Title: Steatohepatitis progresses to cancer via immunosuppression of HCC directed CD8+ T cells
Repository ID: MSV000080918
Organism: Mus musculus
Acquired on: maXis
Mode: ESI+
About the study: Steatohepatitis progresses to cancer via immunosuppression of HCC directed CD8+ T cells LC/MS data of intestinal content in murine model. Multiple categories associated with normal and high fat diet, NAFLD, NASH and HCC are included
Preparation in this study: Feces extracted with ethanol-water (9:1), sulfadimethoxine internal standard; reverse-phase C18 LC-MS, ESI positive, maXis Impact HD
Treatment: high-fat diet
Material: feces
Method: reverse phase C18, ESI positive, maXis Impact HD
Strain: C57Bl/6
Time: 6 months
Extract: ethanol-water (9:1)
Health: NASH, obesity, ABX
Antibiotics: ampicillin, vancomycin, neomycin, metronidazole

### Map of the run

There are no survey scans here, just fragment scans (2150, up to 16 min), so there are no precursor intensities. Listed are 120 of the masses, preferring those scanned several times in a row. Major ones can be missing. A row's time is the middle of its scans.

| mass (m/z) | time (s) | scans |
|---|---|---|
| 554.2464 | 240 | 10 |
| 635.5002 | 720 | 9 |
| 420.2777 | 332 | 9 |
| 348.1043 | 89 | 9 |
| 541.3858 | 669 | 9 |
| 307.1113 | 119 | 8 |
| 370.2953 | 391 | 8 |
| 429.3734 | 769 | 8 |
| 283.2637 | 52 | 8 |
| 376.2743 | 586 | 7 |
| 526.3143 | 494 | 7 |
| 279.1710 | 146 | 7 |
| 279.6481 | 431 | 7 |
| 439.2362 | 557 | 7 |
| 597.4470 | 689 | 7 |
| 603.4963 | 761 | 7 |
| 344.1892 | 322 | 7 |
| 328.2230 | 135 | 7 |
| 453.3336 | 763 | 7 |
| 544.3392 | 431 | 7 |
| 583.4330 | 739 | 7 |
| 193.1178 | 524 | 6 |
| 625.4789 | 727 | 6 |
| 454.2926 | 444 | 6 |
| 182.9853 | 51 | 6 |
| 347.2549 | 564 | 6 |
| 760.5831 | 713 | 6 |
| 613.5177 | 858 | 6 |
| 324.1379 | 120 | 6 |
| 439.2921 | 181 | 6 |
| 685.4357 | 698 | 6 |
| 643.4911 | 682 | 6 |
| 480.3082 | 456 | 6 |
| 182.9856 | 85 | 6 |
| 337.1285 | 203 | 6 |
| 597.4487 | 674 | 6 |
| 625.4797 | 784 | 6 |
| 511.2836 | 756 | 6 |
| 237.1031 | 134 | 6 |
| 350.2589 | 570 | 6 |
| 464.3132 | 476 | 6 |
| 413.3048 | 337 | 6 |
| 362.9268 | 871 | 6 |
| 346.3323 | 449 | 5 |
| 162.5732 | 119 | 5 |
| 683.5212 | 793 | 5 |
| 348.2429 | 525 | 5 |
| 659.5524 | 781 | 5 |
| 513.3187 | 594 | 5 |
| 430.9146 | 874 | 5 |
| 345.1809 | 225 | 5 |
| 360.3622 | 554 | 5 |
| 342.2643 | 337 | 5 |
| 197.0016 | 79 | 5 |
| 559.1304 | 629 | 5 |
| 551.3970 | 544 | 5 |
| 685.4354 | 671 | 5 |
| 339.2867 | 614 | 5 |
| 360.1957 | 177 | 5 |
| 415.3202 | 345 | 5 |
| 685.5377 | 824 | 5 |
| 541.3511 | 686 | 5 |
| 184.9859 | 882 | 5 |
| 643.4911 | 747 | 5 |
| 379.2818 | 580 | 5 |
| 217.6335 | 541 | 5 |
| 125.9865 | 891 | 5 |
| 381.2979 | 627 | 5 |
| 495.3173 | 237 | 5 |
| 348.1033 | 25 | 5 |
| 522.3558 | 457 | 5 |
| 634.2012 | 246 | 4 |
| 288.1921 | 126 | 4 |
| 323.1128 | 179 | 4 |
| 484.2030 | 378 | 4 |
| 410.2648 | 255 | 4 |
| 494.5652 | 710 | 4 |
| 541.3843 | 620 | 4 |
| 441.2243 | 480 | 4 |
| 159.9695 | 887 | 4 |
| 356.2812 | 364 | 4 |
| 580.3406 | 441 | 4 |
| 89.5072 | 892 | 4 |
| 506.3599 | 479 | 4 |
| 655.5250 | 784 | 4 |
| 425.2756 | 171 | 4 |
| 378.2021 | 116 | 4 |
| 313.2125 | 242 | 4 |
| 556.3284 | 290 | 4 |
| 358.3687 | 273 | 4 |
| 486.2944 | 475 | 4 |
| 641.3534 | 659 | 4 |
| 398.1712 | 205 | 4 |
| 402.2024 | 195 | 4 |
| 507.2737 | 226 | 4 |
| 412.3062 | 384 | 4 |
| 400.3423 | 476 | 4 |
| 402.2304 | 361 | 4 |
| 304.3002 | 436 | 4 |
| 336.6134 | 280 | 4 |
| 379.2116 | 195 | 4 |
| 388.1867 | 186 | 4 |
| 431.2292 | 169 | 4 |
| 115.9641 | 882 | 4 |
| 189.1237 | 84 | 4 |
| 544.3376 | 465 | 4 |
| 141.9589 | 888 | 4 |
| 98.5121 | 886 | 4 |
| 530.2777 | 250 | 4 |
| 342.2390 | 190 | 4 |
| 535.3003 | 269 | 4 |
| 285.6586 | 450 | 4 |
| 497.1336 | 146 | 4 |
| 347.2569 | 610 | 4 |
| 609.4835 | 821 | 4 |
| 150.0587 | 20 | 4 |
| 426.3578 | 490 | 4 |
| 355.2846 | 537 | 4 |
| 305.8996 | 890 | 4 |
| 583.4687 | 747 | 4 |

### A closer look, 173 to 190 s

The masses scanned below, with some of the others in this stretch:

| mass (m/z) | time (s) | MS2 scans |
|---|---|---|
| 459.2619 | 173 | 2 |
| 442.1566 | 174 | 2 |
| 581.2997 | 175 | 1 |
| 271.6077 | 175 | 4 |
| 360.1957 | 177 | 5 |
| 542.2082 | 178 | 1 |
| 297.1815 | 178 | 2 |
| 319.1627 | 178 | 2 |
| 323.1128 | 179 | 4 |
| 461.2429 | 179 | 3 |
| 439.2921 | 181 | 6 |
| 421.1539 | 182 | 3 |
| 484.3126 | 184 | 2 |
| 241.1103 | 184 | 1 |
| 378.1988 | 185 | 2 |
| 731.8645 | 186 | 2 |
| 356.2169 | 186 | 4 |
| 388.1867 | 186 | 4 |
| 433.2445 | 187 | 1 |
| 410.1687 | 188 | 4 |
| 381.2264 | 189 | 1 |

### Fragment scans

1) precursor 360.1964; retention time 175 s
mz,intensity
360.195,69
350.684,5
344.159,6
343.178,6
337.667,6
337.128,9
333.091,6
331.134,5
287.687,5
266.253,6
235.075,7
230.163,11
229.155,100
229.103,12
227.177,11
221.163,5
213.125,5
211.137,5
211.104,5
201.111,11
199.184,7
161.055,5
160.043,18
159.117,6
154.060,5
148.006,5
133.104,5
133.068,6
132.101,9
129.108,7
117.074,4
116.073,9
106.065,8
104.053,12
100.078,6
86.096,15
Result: Ion formula probably C16H30N3O4S+. Confidence 0.58.
Possible structures for C16H29N3O4S [M+H]+ (probability): Met-Pro-Ile, CCC(C)C(NC(=O)C1CCCN1C(=O)C(N)CCSC)C(=O)O: 0.38; Met-Pro-Leu, CSCCC(N)C(=O)N1CCCC1C(=O)NC(CC(C)C)C(=O)O: 0.06; not listed: 0.56
Peaks: 86.096 = C5H12N+; 104.053 = C4H10NS+; 106.065 = C7H8N+; 132.101 = C6H14NO2+; 133.068 = C6H13OS+; 148.006 = C4H6NO3S+; 154.060 = C6H8N3O2+; 159.117 = C12H15+; 160.043 = C6H10NO2S+; 161.055 = C5H9N2O4+; 221.163 = C13H21N2O+; 227.177 = C12H23N2O2+; 229.155 = C11H21N2O3+; 235.075 = C8H15N2O4S+; 360.195 = precursor

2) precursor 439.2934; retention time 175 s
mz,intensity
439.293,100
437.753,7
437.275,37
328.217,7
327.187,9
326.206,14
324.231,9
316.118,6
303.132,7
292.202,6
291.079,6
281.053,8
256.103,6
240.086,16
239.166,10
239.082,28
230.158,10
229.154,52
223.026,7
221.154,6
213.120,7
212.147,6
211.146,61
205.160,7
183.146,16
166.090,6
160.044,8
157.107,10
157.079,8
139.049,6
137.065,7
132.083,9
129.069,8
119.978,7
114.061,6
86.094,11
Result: C22H39N4O5+; most likely C22H38N4O5 as [M+H]+. No structure assigned. Confidence 0.86. Likely class: Polypeptides. A better scan would help confirm this.
Possible structures for C22H38N4O5 [M+H]+ (probability): CCC(C)C(N)C(=O)N1CCCC1C(=O)NC(CC(C)C)C(=O)N1CCCC1C(=O)O (in silico): 0.06; CC(C)CC(N)C(=O)N1CCCC1C(=O)NC(CC(C)C)C(=O)N1CCCC1C(=O)O (in silico): 0.05; CCC(C)C(NC(=O)C1CCCN1C(=O)C(N)CC(C)C)C(=O)N1CCCC1C(=O)O (in silico): 0.03; not listed: 0.86
Peaks: 129.069 = C10H9+; 139.049 = C6H7N2O2+; 157.107 = C6H13N4O+; 205.160 = C14H21O+; 211.146 = C11H19N2O2+; 213.120 = C5H17N4O5+; 221.154 = C14H21O2+; 229.154 = C11H21N2O3+; 239.082 = C14H11N2O2+; 239.166 = C14H23O3+; 240.086 = C11H14NO5+; 292.202 = C16H26N3O2+; 326.206 = C16H28N3O4+; 439.293 = precursor

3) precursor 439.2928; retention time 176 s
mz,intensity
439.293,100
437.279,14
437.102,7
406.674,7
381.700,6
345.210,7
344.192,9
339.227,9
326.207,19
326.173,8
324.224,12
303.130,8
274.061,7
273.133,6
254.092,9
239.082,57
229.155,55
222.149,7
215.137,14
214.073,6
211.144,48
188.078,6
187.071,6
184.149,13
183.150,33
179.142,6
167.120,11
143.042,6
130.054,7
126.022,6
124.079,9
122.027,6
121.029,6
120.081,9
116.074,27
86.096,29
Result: C22H39N4O5+; most likely C22H38N4O5 as [M+H]+. No structure assigned. Confidence 0.91. Likely class: Polypeptides. A better scan would help confirm this.
Possible structures for C22H38N4O5 [M+H]+ (probability): CCC(C)C(N)C(=O)N1CCCC1C(=O)NC(CC(C)C)C(=O)N1CCCC1C(=O)O (in silico): 0.06; CC(C)CC(N)C(=O)N1CCCC1C(=O)NC(CC(C)C)C(=O)N1CCCC1C(=O)O (in silico): 0.06; CCC(C)C(NC(=O)C1CCCN1C(=O)C(N)CC(C)C)C(=O)N1CCCC1C(=O)O (in silico): 0.04; not listed: 0.84
Peaks: 86.096 = C5H12N+; 120.081 = C8H10N+; 121.029 = C7H5O2+; 179.142 = C12H19O+; 183.150 = C10H19N2O+; 187.071 = C7H11N2O4+; 211.144 = C11H19N2O2+; 214.073 = C9H12NO5+; 215.137 = C10H19N2O3+; 222.149 = C13H20NO2+; 229.155 = C11H21N2O3+; 239.082 = C14H11N2O2+; 326.173 = C15H24N3O5+; 326.207 = C16H28N3O4+; 339.227 = C18H31N2O4+; 345.210 = C15H29N4O5+; 439.293 = precursor

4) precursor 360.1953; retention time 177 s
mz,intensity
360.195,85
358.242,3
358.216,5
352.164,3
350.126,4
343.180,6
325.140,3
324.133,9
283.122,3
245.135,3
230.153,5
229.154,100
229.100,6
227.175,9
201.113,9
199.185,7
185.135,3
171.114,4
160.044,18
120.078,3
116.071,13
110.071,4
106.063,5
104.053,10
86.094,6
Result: Ion formula probably C16H30N3O4S+. Confidence 0.58.
Possible structures for C16H29N3O4S [M+H]+ (probability): Met-Pro-Ile, CCC(C)C(NC(=O)C1CCCN1C(=O)C(N)CCSC)C(=O)O: 0.35; CSCCC(N)C(=O)N1CCC(C(=O)NC(C(=O)O)C(C)C)CC1: 0.08; Met-Pro-Leu, CSCCC(N)C(=O)N1CCCC1C(=O)NC(CC(C)C)C(=O)O: 0.05; not listed: 0.52
Peaks: 104.053 = C4H10NS+; 116.071 = C5H10NO2+; 160.044 = C6H10NO2S+; 201.113 = C10H17O4+; 227.175 = C12H23N2O2+; 229.100 = C10H17N2O2S+; 229.154 = C11H21N2O3+; 230.153 = C15H20NO+; 360.195 = precursor

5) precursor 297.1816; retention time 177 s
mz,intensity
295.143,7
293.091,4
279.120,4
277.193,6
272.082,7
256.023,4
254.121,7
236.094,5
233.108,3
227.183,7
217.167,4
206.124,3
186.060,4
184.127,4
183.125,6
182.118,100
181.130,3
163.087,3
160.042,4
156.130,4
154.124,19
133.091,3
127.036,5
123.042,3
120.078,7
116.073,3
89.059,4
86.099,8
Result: C15H25N2O4+; most likely C15H24N2O4 as [M+H]+. No structure assigned. A better scan would help confirm this. Confidence 0.81.
Peaks: 154.124 = C9H16NO+; 182.118 = C10H16NO2+

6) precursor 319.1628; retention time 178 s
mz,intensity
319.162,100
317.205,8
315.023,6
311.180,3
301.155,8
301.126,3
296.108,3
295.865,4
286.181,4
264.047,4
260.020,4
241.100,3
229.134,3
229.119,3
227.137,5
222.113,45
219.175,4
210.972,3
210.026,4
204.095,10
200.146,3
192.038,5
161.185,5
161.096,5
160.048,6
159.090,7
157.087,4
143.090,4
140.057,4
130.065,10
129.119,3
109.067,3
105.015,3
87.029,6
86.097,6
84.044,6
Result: Elutes with scan 5, and the two masses fit one molecule, C15H24N2O4, as [M+H]+ there and [M+Na]+ here. Without that clue: Ion formula probably C17H23N2O4+. A better scan would help confirm this. Confidence 0.58.
Peaks: 84.044 = C4H6NO+; 86.097 = C5H12N+; 130.065 = C9H8N+; 157.087 = C8H13O3+; 159.090 = C10H11N2+; 161.096 = C11H13O+; 219.175 = C15H23O+; 222.113 = C12H16NO3+; 227.137 = C11H19N2O3+; 229.119 = C10H17N2O4+; 229.134 = C14H17N2O+; 301.155 = C17H21N2O3+; 319.162 = precursor

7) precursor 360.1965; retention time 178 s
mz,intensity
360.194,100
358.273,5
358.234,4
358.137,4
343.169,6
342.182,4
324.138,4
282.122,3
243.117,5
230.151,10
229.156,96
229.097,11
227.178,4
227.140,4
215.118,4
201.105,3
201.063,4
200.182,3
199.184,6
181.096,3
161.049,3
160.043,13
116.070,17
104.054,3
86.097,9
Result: Ion formula probably C16H30N3O4S+. Confidence 0.58.
Possible structures for C16H29N3O4S [M+H]+ (probability): Met-Pro-Ile, CCC(C)C(NC(=O)C1CCCN1C(=O)C(N)CCSC)C(=O)O: 0.38; not listed: 0.62
Peaks: 86.097 = C5H12N+; 116.070 = C5H10NO2+; 160.043 = C6H10NO2S+; 227.178 = C12H23N2O2+; 229.156 = C11H21N2O3+; 243.117 = C11H19N2O2S+; 342.182 = C16H28N3O3S+; 343.169 = C16H27N2O4S+; 360.194 = precursor

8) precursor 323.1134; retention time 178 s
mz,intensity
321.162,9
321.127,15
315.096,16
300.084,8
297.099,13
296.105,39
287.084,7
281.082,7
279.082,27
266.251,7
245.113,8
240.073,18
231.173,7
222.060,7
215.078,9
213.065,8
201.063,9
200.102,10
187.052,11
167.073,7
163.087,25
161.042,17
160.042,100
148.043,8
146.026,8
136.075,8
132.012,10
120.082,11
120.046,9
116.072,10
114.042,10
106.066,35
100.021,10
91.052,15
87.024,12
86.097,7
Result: Precursor loses HCN to 296.105. Small ions: 116.072 C5H10NO2+, 86.097 C5H12N+. No confident formula. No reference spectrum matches.

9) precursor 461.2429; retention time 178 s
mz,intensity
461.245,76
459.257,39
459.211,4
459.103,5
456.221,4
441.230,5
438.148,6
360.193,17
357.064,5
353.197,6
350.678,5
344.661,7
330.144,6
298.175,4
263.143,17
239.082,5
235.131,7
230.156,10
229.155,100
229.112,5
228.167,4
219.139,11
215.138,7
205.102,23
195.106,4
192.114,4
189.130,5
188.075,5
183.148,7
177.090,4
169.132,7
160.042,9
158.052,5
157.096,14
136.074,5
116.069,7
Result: C20H37N4O6S+; most likely C20H36N4O6S as [M+H]+. No structure assigned. Confidence 0.92. Likely class: Carboxylic acids and derivatives. A better scan would help confirm this.
Possible structures for C20H36N4O6S [M+H]+ (probability): CCC(C)C(NC(=O)C1CCCN1C(=O)C(CCSC)NC(=O)C(N)C(C)O)C(=O)O (in silico): 0.11; CSCCC(NC(=O)C(N)C(C)O)C(=O)N1CCCC1C(=O)NC(CC(C)C)C(=O)O (in silico): 0.05; not listed: 0.84
Peaks: 157.096 = C7H13N2O2+; 160.042 = C6H10NO2S+; 169.132 = C9H17N2O+; 177.090 = C11H13O2+; 183.148 = C10H19N2O+; 188.075 = C8H14NO2S+; 189.130 = C10H21OS+; 192.114 = C10H14N3O+; 195.106 = C8H19O3S+; 215.138 = C10H19N2O3+; 229.155 = C11H21N2O3+; 298.175 = C14H24N3O4+; 461.245 = precursor

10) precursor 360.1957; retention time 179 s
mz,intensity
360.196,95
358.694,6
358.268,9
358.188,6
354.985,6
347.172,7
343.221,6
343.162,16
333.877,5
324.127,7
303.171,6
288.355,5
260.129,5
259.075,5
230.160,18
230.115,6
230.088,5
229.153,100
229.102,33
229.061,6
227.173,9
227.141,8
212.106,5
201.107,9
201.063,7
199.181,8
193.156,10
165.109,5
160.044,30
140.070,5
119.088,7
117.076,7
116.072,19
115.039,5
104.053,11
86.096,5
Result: Ion formula probably C16H30N3O4S+. Confidence 0.60.
Possible structures for C16H29N3O4S [M+H]+ (probability): Met-Pro-Ile, CCC(C)C(NC(=O)C1CCCN1C(=O)C(N)CCSC)C(=O)O: 0.38; not listed: 0.62
Peaks: 86.096 = C5H12N+; 104.053 = C4H10NS+; 115.039 = C5H7O3+; 116.072 = C5H10NO2+; 119.088 = C6H15S+; 140.070 = C7H10NO2+; 193.156 = C8H21N2O3+; 199.181 = C11H23N2O+; 201.107 = C9H17N2OS+; 229.153 = C11H21N2O3+; 259.075 = C10H15N2O4S+; 260.129 = C12H22NO3S+; 303.171 = C14H27N2O3S+; 360.196 = precursor

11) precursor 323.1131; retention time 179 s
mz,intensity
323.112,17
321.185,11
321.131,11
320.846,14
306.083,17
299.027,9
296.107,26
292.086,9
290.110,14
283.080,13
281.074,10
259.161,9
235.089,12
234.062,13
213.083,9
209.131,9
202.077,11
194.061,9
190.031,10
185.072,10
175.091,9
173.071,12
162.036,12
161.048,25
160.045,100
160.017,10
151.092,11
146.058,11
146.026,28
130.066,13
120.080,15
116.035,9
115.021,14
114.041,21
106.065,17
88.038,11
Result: Small ions: 130.066 C9H8N+, 88.038 C3H6NO2+. No confident formula. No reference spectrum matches.

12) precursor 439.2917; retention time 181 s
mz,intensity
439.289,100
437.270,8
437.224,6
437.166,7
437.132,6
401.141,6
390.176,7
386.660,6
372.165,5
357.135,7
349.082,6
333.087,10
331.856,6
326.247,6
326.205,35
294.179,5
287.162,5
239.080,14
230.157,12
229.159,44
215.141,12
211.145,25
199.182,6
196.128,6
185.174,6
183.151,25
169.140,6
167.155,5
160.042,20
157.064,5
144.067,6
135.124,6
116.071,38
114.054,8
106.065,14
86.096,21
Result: C22H39N4O5+; most likely C22H38N4O5 as [M+H]+. No structure assigned. Confidence 0.92. Likely class: Polypeptides. A better scan would help confirm this.
Possible structures for C22H38N4O5 [M+H]+ (probability): CCC(C)C(N)C(=O)N1CCCC1C(=O)NC(CC(C)C)C(=O)N1CCCC1C(=O)O (in silico): 0.06; CC(C)CC(N)C(=O)N1CCCC1C(=O)NC(CC(C)C)C(=O)N1CCCC1C(=O)O (in silico): 0.06; CCC(C)C(NC(=O)C1CCCN1C(=O)C(N)CC(C)C)C(=O)N1CCCC1C(=O)O (in silico): 0.04; not listed: 0.84
Peaks: 86.096 = C5H12N+; 106.065 = C7H8N+; 114.054 = C5H8NO2+; 116.071 = C5H10NO2+; 135.124 = C4H15N4O+; 144.067 = C6H10NO3+; 157.064 = C11H9O+; 167.155 = C10H19N2+; 183.151 = C10H19N2O+; 196.128 = C6H18N3O4+; 199.182 = C11H23N2O+; 211.145 = C11H19N2O2+; 229.159 = C16H21O+; 239.080 = C14H11N2O2+; 287.162 = C13H23N2O5+; 294.179 = C15H24N3O3+; 326.205 = C16H28N3O4+; 439.289 = precursor

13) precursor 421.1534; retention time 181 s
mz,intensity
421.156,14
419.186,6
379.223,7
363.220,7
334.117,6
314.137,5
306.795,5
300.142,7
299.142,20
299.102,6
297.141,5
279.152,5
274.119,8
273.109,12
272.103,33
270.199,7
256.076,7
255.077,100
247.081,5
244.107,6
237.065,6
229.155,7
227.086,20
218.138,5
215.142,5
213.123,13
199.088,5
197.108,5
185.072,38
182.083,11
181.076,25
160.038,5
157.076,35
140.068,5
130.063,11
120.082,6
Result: Ion formula probably C19H25N4O5S+. A better scan would help confirm this. Confidence 0.54.
Peaks: 157.076 = C10H9N2+; 213.123 = C10H17N2O3+; 218.138 = C10H20NO4+; 229.155 = C11H21N2O3+; 244.107 = C13H14N3O2+; 247.081 = C11H11N4O3+; 270.199 = C17H24N3+; 272.103 = C14H14N3O3+; 274.119 = C14H16N3O3+; 299.102 = C16H15N2O4+; 300.142 = C18H22NOS+; 314.137 = C18H20NO4+; 334.117 = C19H16N3O3+; 421.156 = precursor

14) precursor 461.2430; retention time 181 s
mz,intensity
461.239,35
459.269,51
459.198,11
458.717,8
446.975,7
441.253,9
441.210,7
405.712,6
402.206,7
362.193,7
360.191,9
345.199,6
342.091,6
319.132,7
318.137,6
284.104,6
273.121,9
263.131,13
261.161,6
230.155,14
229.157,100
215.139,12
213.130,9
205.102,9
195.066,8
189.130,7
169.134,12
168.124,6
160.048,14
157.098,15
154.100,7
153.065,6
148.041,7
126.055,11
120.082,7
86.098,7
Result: C20H37N4O6S+; most likely C20H36N4O6S as [M+H]+. No structure assigned. A better scan would help confirm this. Confidence 0.92.
Possible structures for C20H36N4O6S [M+H]+ (probability): CCC(C)C(NC(=O)C1CCCN1C(=O)C(CCSC)NC(=O)C(N)C(C)O)C(=O)O (in silico): 0.11; CSCCC(NC(=O)C(N)C(C)O)C(=O)N1CCCC1C(=O)NC(CC(C)C)C(=O)O (in silico): 0.05; not listed: 0.84
Peaks: 86.098 = C5H12N+; 120.082 = C8H10N+; 126.055 = C6H8NO2+; 148.041 = C8H6NO2+; 153.065 = C7H9N2O2+; 157.098 = C7H13N2O2+; 169.134 = C9H17N2O+; 189.130 = C10H21OS+; 213.130 = C12H21OS+; 215.139 = C10H19N2O3+; 263.131 = C12H23O4S+; 318.137 = C14H24NO5S+; 319.132 = C13H23N2O5S+; 360.191 = C19H26N3O4+; 402.206 = C18H32N3O5S+; 461.239 = precursor

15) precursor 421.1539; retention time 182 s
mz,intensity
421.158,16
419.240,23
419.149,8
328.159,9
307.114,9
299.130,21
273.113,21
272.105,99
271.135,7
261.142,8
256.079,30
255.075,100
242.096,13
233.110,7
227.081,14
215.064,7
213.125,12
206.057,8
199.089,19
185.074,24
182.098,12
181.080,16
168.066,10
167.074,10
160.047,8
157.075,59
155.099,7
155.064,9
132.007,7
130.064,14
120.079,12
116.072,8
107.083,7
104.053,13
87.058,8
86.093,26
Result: Ion formula probably C19H25N4O5S+. A better scan would help confirm this. Confidence 0.66.
Peaks: 104.053 = C4H10NS+; 107.083 = C3H11N2O2+; 116.072 = C5H10NO2+; 130.064 = C9H8N+; 155.064 = C7H11N2S+; 157.075 = C10H9N2+; 167.074 = C6H15O3S+; 168.066 = C8H10NO3+; 181.080 = C9H13N2S+; 185.074 = C8H13N2OS+; 199.089 = C9H15N2OS+; 206.057 = C9H8N3O3+; 233.110 = C13H17N2S+; 421.158 = precursor

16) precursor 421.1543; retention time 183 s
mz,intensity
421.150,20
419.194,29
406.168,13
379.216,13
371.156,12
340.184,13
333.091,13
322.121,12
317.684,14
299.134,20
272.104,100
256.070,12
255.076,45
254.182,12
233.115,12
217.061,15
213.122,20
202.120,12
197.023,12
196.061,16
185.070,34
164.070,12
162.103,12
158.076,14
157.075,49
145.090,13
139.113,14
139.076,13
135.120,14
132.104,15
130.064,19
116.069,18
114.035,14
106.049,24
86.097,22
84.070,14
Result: Ion formula probably C19H25N4O5S+. A better scan would help confirm this. Confidence 0.59.
Peaks: 86.097 = C5H12N+; 106.049 = C3H8NO3+; 130.064 = C9H8N+; 139.076 = C8H11O2+; 139.113 = C9H15O+; 157.075 = C10H9N2+; 162.103 = C9H12N3+; 164.070 = C9H10NO2+; 196.061 = C9H10NO4+; 213.122 = C10H17N2O3+; 256.070 = C13H10N3O3+; 333.091 = C16H17N2O4S+; 421.150 = precursor

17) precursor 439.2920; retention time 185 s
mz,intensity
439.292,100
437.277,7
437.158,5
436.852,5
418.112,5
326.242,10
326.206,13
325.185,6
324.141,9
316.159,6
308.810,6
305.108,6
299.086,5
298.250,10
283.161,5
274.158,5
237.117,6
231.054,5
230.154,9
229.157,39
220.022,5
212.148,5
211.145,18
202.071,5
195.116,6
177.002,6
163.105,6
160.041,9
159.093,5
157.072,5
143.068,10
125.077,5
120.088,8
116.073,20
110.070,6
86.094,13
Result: C22H39N4O5+; most likely C22H38N4O5 as [M+H]+. No structure assigned. Confidence 0.92. Likely class: Polypeptides. A better scan would help confirm this.
Possible structures for C22H38N4O5 [M+H]+ (probability): CCC(C)C(N)C(=O)N1CCCC1C(=O)NC(CC(C)C)C(=O)N1CCCC1C(=O)O (in silico): 0.06; CC(C)CC(N)C(=O)N1CCCC1C(=O)NC(CC(C)C)C(=O)N1CCCC1C(=O)O (in silico): 0.06; CCC(C)C(NC(=O)C1CCCN1C(=O)C(N)CC(C)C)C(=O)N1CCCC1C(=O)O (in silico): 0.04; not listed: 0.84
Peaks: 110.070 = C5H8N3+; 157.072 = C5H9N4O2+; 159.093 = C10H11N2+; 160.041 = C9H6NO2+; 195.116 = C15H15+; 202.071 = C8H12NO5+; 211.145 = C11H19N2O2+; 229.157 = C16H21O+; 230.154 = C15H20NO+; 237.117 = C7H17N4O5+; 325.185 = C15H25N4O4+; 326.206 = C16H28N3O4+; 326.242 = C17H32N3O3+; 439.292 = precursor

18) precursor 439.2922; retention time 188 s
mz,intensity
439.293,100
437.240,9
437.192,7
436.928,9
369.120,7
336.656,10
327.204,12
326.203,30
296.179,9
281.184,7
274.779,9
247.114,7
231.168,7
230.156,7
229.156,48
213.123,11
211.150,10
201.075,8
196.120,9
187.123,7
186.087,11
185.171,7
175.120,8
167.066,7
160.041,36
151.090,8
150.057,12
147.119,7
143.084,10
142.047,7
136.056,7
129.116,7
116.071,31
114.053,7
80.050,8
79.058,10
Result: C22H39N4O5+; most likely C22H38N4O5 as [M+H]+. No structure assigned. Confidence 0.92. Likely class: Polypeptides. A better scan would help confirm this.
Possible structures for C22H38N4O5 [M+H]+ (probability): CCC(C)C(N)C(=O)N1CCCC1C(=O)NC(CC(C)C)C(=O)N1CCCC1C(=O)O (in silico): 0.06; CC(C)CC(N)C(=O)N1CCCC1C(=O)NC(CC(C)C)C(=O)N1CCCC1C(=O)O (in silico): 0.06; CCC(C)C(NC(=O)C1CCCN1C(=O)C(N)CC(C)C)C(=O)N1CCCC1C(=O)O (in silico): 0.04; not listed: 0.84
Peaks: 80.050 = C5H6N+; 116.071 = C5H10NO2+; 167.066 = C4H11N2O5+; 186.087 = C7H12N3O3+; 187.123 = C12H15N2+; 211.150 = C16H19+; 213.123 = C10H17N2O3+; 229.156 = C11H21N2O3+; 231.168 = C11H23N2O3+; 439.293 = precursor

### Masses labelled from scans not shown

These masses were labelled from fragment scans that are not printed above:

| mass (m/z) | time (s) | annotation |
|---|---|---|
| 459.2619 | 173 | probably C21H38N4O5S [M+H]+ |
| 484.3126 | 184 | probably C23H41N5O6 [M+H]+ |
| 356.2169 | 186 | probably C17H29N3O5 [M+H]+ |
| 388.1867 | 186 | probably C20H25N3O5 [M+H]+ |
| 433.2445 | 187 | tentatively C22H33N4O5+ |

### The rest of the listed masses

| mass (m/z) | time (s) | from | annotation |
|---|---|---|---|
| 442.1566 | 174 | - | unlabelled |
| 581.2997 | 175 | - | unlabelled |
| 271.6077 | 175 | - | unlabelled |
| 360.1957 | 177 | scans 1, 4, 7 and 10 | tentatively C16H30N3O4S+ |
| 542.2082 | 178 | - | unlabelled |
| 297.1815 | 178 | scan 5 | probably C15H24N2O4 [M+H]+ |
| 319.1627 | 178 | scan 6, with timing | tentatively C17H23N2O4+, though it may just be [M+Na]+ of the molecule that gives 297.1815 (C15H24N2O4) |
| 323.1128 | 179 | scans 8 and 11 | unlabelled |
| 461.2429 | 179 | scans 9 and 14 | probably C20H36N4O6S [M+H]+ |
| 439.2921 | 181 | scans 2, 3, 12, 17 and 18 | probably C22H38N4O5 [M+H]+ |
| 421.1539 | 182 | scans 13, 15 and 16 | tentatively C19H25N4O5S+ |
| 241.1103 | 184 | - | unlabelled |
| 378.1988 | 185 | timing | probably [M+Na]+ of the molecule that gives 356.2169 (C17H29N3O5) |
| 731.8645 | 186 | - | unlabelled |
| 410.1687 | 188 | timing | probably [M+Na]+ of the molecule that gives 388.1867 (C20H25N3O5) |
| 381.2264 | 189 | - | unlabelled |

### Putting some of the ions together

- At 186 s, 2 masses probably come from one molecule, C17H29N3O5: 356.2169 [M+H]+ and 378.1988 [M+Na]+.
- At 186 s, 2 masses probably come from one molecule, C20H25N3O5: 388.1867 [M+H]+ and 410.1687 [M+Na]+.